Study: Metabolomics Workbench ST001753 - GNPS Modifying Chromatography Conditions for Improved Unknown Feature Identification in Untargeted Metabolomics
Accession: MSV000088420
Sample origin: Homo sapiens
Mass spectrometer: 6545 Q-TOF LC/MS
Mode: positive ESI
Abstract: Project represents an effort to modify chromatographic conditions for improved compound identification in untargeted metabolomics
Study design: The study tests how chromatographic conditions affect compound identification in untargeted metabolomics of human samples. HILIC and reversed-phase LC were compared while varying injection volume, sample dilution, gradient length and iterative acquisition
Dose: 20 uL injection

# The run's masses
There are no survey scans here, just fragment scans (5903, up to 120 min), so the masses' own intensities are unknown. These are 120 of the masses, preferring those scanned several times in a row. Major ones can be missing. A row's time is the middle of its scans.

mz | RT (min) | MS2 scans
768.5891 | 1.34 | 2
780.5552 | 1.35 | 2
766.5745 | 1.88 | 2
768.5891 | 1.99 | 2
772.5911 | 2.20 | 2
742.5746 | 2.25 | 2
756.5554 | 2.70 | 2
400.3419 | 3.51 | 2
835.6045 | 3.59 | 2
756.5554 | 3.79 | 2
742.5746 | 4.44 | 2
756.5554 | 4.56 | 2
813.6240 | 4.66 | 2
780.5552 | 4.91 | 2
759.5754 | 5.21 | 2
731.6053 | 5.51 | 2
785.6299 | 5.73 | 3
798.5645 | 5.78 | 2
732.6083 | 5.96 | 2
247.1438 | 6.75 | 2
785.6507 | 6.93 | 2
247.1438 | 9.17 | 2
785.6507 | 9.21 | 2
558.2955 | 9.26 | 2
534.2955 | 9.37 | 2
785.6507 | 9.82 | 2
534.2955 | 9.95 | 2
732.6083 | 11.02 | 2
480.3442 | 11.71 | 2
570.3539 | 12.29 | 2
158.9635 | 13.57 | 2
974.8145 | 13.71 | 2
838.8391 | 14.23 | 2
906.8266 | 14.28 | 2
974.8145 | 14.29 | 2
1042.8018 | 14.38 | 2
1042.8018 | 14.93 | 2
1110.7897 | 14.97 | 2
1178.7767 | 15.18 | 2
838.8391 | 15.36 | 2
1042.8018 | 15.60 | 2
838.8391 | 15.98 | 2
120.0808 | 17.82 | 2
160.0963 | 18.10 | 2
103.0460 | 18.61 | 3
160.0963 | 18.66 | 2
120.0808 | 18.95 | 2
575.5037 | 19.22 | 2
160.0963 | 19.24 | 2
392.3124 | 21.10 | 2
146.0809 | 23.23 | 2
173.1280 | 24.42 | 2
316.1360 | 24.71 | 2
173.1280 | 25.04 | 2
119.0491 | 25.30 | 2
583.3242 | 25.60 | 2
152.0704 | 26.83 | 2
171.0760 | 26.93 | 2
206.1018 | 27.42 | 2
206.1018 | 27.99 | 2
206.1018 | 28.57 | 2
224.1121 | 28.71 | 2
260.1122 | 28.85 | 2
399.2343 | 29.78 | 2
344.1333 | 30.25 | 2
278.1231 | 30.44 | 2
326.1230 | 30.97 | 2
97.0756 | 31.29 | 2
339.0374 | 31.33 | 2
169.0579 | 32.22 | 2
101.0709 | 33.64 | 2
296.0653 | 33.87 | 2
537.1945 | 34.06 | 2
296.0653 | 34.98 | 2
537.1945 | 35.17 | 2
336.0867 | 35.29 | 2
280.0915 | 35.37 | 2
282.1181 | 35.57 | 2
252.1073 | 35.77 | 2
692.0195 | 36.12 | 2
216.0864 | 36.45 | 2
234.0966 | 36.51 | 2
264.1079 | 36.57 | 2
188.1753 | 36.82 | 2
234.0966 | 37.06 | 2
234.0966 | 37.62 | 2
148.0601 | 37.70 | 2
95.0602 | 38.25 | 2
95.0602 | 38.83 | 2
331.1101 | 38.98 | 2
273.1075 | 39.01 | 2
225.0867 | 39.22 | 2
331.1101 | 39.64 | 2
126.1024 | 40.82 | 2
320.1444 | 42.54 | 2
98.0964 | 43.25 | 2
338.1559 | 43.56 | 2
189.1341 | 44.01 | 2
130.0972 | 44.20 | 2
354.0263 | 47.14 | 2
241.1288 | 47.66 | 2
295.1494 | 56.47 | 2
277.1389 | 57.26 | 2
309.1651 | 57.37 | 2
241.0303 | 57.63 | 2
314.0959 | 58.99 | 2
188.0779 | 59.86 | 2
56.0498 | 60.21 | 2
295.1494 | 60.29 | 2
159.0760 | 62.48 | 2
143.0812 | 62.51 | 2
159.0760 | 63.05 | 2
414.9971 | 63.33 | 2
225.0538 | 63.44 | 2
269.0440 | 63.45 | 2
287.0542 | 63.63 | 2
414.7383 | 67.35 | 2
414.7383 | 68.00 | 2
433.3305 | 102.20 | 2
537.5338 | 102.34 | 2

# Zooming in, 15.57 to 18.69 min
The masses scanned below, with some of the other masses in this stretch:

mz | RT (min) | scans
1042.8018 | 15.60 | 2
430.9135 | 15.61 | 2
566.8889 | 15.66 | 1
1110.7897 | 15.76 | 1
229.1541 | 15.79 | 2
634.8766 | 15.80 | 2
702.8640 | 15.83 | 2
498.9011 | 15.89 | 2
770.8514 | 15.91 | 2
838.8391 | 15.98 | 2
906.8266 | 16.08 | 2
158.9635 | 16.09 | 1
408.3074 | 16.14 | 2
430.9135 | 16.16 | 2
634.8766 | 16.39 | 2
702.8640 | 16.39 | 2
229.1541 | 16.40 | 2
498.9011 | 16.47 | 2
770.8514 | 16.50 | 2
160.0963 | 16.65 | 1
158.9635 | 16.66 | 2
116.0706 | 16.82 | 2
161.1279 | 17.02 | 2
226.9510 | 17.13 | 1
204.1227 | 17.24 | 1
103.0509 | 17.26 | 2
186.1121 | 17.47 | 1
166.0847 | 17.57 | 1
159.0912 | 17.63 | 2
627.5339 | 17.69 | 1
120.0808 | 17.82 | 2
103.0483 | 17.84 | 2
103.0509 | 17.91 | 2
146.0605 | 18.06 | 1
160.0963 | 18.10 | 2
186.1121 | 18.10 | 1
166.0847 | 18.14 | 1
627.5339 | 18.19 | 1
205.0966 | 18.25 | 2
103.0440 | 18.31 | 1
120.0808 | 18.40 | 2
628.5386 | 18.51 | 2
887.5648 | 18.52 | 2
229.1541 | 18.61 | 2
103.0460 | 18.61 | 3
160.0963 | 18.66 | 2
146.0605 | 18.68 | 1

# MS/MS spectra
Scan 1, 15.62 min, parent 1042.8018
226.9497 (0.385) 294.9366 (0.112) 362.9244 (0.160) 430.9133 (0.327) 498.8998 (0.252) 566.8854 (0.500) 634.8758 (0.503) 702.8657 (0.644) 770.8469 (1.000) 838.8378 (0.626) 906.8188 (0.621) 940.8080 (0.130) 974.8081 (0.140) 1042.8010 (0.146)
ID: Likely salt cluster ion.

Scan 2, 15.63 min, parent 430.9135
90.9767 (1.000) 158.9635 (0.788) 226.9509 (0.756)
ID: Likely salt cluster ion.

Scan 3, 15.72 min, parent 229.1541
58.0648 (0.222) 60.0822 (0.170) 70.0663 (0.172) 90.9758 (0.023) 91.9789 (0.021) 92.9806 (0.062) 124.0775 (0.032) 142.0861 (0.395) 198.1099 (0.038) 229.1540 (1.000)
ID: Tentatively Tmap, CC(C(=O)N1CCCC1C(=O)[O-])[N+](C)(C)C (C11H21N2O3, [M]+). Likely class: Carboxylic acids and derivatives.
Candidates for C11H20N2O3 [M]+, with the chance of each:
Tmap, CC(C(=O)N1CCCC1C(=O)[O-])[N+](C)(C)C: 69%
other: 31%
Peak assignments:
229.1540 precursor
142.0861 C7H12NO2+ (loss of C4H9NO)
70.0663 C4H8N+
58.0648 C3H8N+

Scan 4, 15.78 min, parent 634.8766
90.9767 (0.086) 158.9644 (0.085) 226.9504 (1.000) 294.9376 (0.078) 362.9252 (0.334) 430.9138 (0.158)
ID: Likely salt cluster ion.

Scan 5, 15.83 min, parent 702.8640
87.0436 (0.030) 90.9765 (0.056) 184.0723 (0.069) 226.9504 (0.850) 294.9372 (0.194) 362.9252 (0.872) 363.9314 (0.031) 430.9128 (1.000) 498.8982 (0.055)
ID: Likely salt cluster ion.

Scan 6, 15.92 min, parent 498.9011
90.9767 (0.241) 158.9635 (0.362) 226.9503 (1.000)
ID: Likely salt cluster ion.

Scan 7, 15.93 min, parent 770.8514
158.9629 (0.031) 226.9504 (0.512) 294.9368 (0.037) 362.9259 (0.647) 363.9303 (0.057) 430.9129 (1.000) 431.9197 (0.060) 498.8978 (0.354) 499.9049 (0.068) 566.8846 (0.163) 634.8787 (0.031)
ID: Likely salt cluster ion.

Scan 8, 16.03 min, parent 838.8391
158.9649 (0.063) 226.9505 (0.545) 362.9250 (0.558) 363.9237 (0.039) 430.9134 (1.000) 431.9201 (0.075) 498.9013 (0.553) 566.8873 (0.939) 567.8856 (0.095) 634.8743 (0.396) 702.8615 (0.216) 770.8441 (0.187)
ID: Likely salt cluster ion.

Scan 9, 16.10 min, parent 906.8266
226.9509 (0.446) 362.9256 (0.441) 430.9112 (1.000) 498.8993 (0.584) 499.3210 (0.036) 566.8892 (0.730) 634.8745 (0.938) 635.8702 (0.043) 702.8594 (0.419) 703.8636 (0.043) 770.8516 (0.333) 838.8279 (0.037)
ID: Likely salt cluster ion.

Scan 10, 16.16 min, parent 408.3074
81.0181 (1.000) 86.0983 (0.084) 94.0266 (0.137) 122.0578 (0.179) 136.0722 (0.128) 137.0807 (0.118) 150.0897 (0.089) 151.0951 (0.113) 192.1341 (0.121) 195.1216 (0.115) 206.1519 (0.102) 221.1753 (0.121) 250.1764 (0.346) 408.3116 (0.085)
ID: Best ion formula, uncertain: C24H42NO4+. The call may need more than this one scan.
Candidates for C24H38O4 [M+NH4]+, with the chance of each:
Apocholic acid, CC(CCC(=O)O)C1CCC2=C3CCC4CC(O)CCC4(C)C3CC(O)C21C: 12%
7alpha-hydroxy-3-oxo-5beta-cholan-24-oate, CC(CCC(=O)O)C1CCC2C3C(O)CC4CC(=O)CCC4(C)C3CCC12C: 7%
other: 81%
Peak assignments:
408.3116 precursor
221.1753 C11H25O4+
137.0807 C5H13O4+

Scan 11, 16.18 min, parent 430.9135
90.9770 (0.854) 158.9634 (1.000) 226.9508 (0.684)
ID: Likely salt cluster ion.

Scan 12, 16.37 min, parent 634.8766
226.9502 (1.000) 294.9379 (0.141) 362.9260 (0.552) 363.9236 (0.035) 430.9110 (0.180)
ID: Likely salt cluster ion.

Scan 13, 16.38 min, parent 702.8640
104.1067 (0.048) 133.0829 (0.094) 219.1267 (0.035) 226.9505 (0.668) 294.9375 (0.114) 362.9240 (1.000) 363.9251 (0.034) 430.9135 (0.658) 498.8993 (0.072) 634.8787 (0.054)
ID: Likely salt cluster ion.

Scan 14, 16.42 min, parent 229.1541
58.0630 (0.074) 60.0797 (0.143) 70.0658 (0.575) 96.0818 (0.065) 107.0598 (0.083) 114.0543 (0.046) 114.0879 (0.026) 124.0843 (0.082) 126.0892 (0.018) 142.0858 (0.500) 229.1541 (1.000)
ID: Tentatively Tmap, CC(C(=O)N1CCCC1C(=O)[O-])[N+](C)(C)C (C11H21N2O3, [M]+). Likely class: Carboxylic acids and derivatives.
Candidates for C11H20N2O3 [M]+, with the chance of each:
Tmap, CC(C(=O)N1CCCC1C(=O)[O-])[N+](C)(C)C: 68%
other: 32%
Peak assignments:
229.1541 precursor
142.0858 C7H12NO2+ (loss of C4H9NO)
114.0543 C5H8NO2+
107.0598 C6H7N2+
96.0818 C6H10N+
70.0658 C4H8N+
60.0797 C3H10N+

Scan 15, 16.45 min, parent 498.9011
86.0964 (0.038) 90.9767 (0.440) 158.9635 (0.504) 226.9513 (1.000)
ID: Likely salt cluster ion.

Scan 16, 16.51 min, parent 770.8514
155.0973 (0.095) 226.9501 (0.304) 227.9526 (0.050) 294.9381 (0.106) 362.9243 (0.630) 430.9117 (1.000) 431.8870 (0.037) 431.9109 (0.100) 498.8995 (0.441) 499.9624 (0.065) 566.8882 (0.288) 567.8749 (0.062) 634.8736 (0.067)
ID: Likely salt cluster ion.

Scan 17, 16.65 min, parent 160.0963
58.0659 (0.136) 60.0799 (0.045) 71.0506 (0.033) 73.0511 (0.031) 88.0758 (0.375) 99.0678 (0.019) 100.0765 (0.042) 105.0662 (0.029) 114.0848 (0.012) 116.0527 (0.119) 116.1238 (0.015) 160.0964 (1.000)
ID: The ion is C7H14NO3+.
Candidates, with the chance of each:
4-hydroxy-1,1-dimethyl-3-pyrrolidin-1-iumcarboxylic acid, C[N+]1(C)CC(O)C(C(=O)O)C1 as [M]+: 13%
Betonicine, C[N+]1(C)CC(O)CC1C(=O)[O-] as [M]+: 3%
other: 84%
Peak assignments:
160.0964 precursor
100.0765 C5H10NO+ (loss of C2H4O2)
88.0758 C4H10NO+ (loss of C3H4O2)
60.0799 C3H10N+
58.0659 C3H8N+

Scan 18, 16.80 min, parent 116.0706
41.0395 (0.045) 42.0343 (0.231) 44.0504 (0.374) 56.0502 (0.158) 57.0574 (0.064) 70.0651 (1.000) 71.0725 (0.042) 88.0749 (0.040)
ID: The ion is C5H10NO2+.
Peak assignments:
88.0749 C4H10NO+ (loss of CO)
70.0651 C4H8N+ (loss of CH2O2)
56.0502 C3H6N+ (loss of C2H4O2)
44.0504 C2H6N+ (loss of C3H4O2)
42.0343 C2H4N+ (loss of C3H6O2)
41.0395 C3H5+ (loss of C2H5NO2)

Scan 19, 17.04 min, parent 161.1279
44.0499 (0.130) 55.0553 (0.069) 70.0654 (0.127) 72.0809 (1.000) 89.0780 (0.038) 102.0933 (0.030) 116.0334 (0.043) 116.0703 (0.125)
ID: The ion is C7H17N2O2+. Likely class: Carboxylic acids and derivatives.
Peak assignments:
116.0703 C5H10NO2+ (loss of C2H7N)
72.0809 C4H10N+ (loss of C3H7NO2)
70.0654 C4H8N+ (loss of C3H9NO2)
55.0553 C4H7+
44.0499 C2H6N+

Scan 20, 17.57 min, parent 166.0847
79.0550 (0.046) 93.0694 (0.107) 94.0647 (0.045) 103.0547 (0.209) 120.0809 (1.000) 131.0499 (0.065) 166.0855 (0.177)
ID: Phenylalanine, C9H11NO2, [M+H]+, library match (level 2). SMILES NC(Cc1ccccc1)C(=O)O. Compound class: Carboxylic acids and derivatives.
Peak assignments:
166.0855 precursor
131.0499 C9H7O+ (loss of H2O + NH3)
120.0809 C8H10N+ (loss of CH2O2)
103.0547 C8H7+ (loss of CH5NO2)
93.0694 C7H9+ (loss of C2H3NO2)
79.0550 C6H7+ (loss of C3H5NO2)

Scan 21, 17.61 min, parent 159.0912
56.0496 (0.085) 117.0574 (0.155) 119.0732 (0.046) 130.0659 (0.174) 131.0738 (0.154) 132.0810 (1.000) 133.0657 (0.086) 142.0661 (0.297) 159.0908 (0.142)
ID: Ion C10H11N2+, likely [M+H]+ of C10H10N2; structure open.
Candidates for C10H10N2 [M+H]+, with the chance of each:
1,2,3,4-tetrahydropyrrolo[2,3-b]indole, c1ccc2c3c([nH]c2c1)NCC3: 15%
other: 85%
Peak assignments:
159.0908 precursor
142.0661 C10H8N+ (loss of NH3)
132.0810 C9H10N+ (loss of HCN)
131.0738 C9H9N+•
130.0659 C9H8N+ (loss of CH3N)
117.0574 C8H7N+•
56.0496 C3H6N+

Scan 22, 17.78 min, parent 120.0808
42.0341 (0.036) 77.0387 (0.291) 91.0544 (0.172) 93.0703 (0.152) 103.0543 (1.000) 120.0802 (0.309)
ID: The ion is C8H10N+.
Peak assignments:
120.0802 precursor
103.0543 C8H7+ (loss of NH3)
93.0703 C7H9+ (loss of HCN)
91.0544 C7H7+ (loss of CH3N)
77.0387 C6H5+ (loss of C2H5N)

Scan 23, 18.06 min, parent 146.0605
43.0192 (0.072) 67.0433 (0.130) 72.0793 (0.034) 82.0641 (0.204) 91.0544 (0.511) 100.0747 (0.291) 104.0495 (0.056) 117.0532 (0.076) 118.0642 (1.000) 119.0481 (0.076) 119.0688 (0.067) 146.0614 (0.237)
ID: The ion is C9H8NO+.
Peak assignments:
146.0614 precursor
119.0481 C8H7O+ (loss of HCN)
118.0642 C8H8N+ (loss of CO)
104.0495 C7H6N+ (loss of C2H2O)
91.0544 C7H7+ (loss of C2HNO)

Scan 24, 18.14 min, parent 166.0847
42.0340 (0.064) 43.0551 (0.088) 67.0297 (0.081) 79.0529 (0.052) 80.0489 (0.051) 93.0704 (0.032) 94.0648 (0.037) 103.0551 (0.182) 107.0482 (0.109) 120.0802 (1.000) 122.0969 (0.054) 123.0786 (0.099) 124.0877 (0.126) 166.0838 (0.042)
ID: Tentative: Phenylalanine (C9H11NO2, [M+H]+), NC(Cc1ccccc1)C(=O)O, or a close isomer. (Organic acids and derivatives > Carboxylic acids and derivatives).
Peak assignments:
120.0802 C8H10N+ (loss of CH2O2)
107.0482 C7H7O+ (loss of C2H5NO)
103.0551 C8H7+ (loss of CH5NO2)
93.0704 C7H9+ (loss of C2H3NO2)

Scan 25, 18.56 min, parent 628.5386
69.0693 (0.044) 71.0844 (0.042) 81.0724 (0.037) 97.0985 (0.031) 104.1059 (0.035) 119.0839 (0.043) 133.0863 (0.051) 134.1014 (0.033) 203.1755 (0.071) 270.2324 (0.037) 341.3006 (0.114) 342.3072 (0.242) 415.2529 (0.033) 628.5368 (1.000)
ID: Low-mass fragments fit 104.1059 C5H14NO+, 71.0844 C5H11+, 69.0693 C5H9+. Formula: undetermined. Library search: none.

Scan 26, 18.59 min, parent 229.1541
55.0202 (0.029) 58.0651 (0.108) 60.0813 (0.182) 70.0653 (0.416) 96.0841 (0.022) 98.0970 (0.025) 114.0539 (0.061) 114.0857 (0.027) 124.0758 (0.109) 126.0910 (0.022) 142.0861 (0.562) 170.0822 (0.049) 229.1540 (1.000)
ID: [M]+ of C11H21N2O3, probably Tmap, CC(C(=O)N1CCCC1C(=O)[O-])[N+](C)(C)C. Likely class: Carboxylic acids and derivatives.
Candidates for C11H20N2O3 [M]+, with the chance of each:
Tmap, CC(C(=O)N1CCCC1C(=O)[O-])[N+](C)(C)C: 70%
other: 30%
Peak assignments:
229.1540 precursor
170.0822 C8H12NO3+ (loss of C3H9N)
142.0861 C7H12NO2+ (loss of C4H9NO)
124.0758 C7H10NO+
114.0539 C5H8NO2+
98.0970 C6H12N+
70.0653 C4H8N+ pyrrolinium (proline/pyrrolidine immonium)
60.0813 C3H10N+ protonated trimethylamine
58.0651 C3H8N+

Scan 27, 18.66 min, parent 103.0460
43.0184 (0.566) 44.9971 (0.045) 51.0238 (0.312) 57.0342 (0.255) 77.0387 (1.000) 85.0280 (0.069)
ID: Formula: undetermined. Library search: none.

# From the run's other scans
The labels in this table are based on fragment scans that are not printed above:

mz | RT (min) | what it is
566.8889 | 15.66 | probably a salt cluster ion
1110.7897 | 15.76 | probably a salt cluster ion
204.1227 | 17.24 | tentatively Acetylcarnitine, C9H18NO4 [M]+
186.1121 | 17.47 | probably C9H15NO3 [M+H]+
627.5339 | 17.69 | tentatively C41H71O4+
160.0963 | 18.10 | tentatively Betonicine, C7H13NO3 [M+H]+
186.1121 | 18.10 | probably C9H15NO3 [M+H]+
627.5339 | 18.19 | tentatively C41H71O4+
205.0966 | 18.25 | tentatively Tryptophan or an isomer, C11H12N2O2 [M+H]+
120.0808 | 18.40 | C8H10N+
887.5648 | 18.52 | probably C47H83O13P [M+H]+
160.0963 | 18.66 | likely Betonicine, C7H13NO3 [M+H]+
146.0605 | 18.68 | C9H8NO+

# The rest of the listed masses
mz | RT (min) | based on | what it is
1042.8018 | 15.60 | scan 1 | probably a salt cluster ion
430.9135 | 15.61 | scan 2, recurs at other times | probably a salt cluster ion (perhaps background, or a peak's tail)
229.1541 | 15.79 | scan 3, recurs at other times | tentatively Tmap, C11H21N2O3 [M]+ (perhaps background, or a peak's tail)
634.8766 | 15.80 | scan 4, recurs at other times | probably a salt cluster ion (perhaps background, or a peak's tail)
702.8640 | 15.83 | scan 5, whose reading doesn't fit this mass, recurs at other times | no label (perhaps background, or a peak's tail)
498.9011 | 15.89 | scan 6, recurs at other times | probably a salt cluster ion (perhaps background, or a peak's tail)
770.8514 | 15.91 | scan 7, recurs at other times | probably a salt cluster ion (perhaps background, or a peak's tail)
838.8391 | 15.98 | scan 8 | probably a salt cluster ion
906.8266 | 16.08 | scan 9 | probably a salt cluster ion
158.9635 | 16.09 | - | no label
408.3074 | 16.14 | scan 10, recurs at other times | tentatively C24H42NO4+ (perhaps background, or a peak's tail)
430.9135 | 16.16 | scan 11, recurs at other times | probably a salt cluster ion (perhaps background, or a peak's tail)
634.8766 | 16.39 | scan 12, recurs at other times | probably a salt cluster ion (perhaps background, or a peak's tail)
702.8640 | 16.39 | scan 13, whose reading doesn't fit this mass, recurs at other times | no label (perhaps background, or a peak's tail)
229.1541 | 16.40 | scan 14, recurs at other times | tentatively Tmap, C11H21N2O3 [M]+ (perhaps background, or a peak's tail)
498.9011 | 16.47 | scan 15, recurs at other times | probably a salt cluster ion (perhaps background, or a peak's tail)
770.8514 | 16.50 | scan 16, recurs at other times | probably a salt cluster ion (perhaps background, or a peak's tail)
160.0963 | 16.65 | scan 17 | C7H14NO3+
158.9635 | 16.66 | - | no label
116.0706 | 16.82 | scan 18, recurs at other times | C5H10NO2+ (perhaps background, or a peak's tail)
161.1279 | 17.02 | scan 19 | C7H17N2O2+
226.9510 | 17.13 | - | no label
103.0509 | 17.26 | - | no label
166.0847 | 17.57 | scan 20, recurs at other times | putatively Phenylalanine, C9H11NO2 [M+H]+ (perhaps background, or a peak's tail)
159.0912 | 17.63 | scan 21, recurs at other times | probably C10H10N2 [M+H]+ (perhaps background, or a peak's tail)
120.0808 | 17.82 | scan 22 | C8H10N+
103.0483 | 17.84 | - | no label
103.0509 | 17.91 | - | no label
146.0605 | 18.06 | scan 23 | C9H8NO+
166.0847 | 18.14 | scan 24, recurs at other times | tentatively Phenylalanine or an isomer, C9H11NO2 [M+H]+ (perhaps background, or a peak's tail)
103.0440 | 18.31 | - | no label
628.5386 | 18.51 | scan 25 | no label
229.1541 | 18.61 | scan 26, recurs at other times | likely Tmap, C11H21N2O3 [M]+ (perhaps background, or a peak's tail)
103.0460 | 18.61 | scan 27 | no label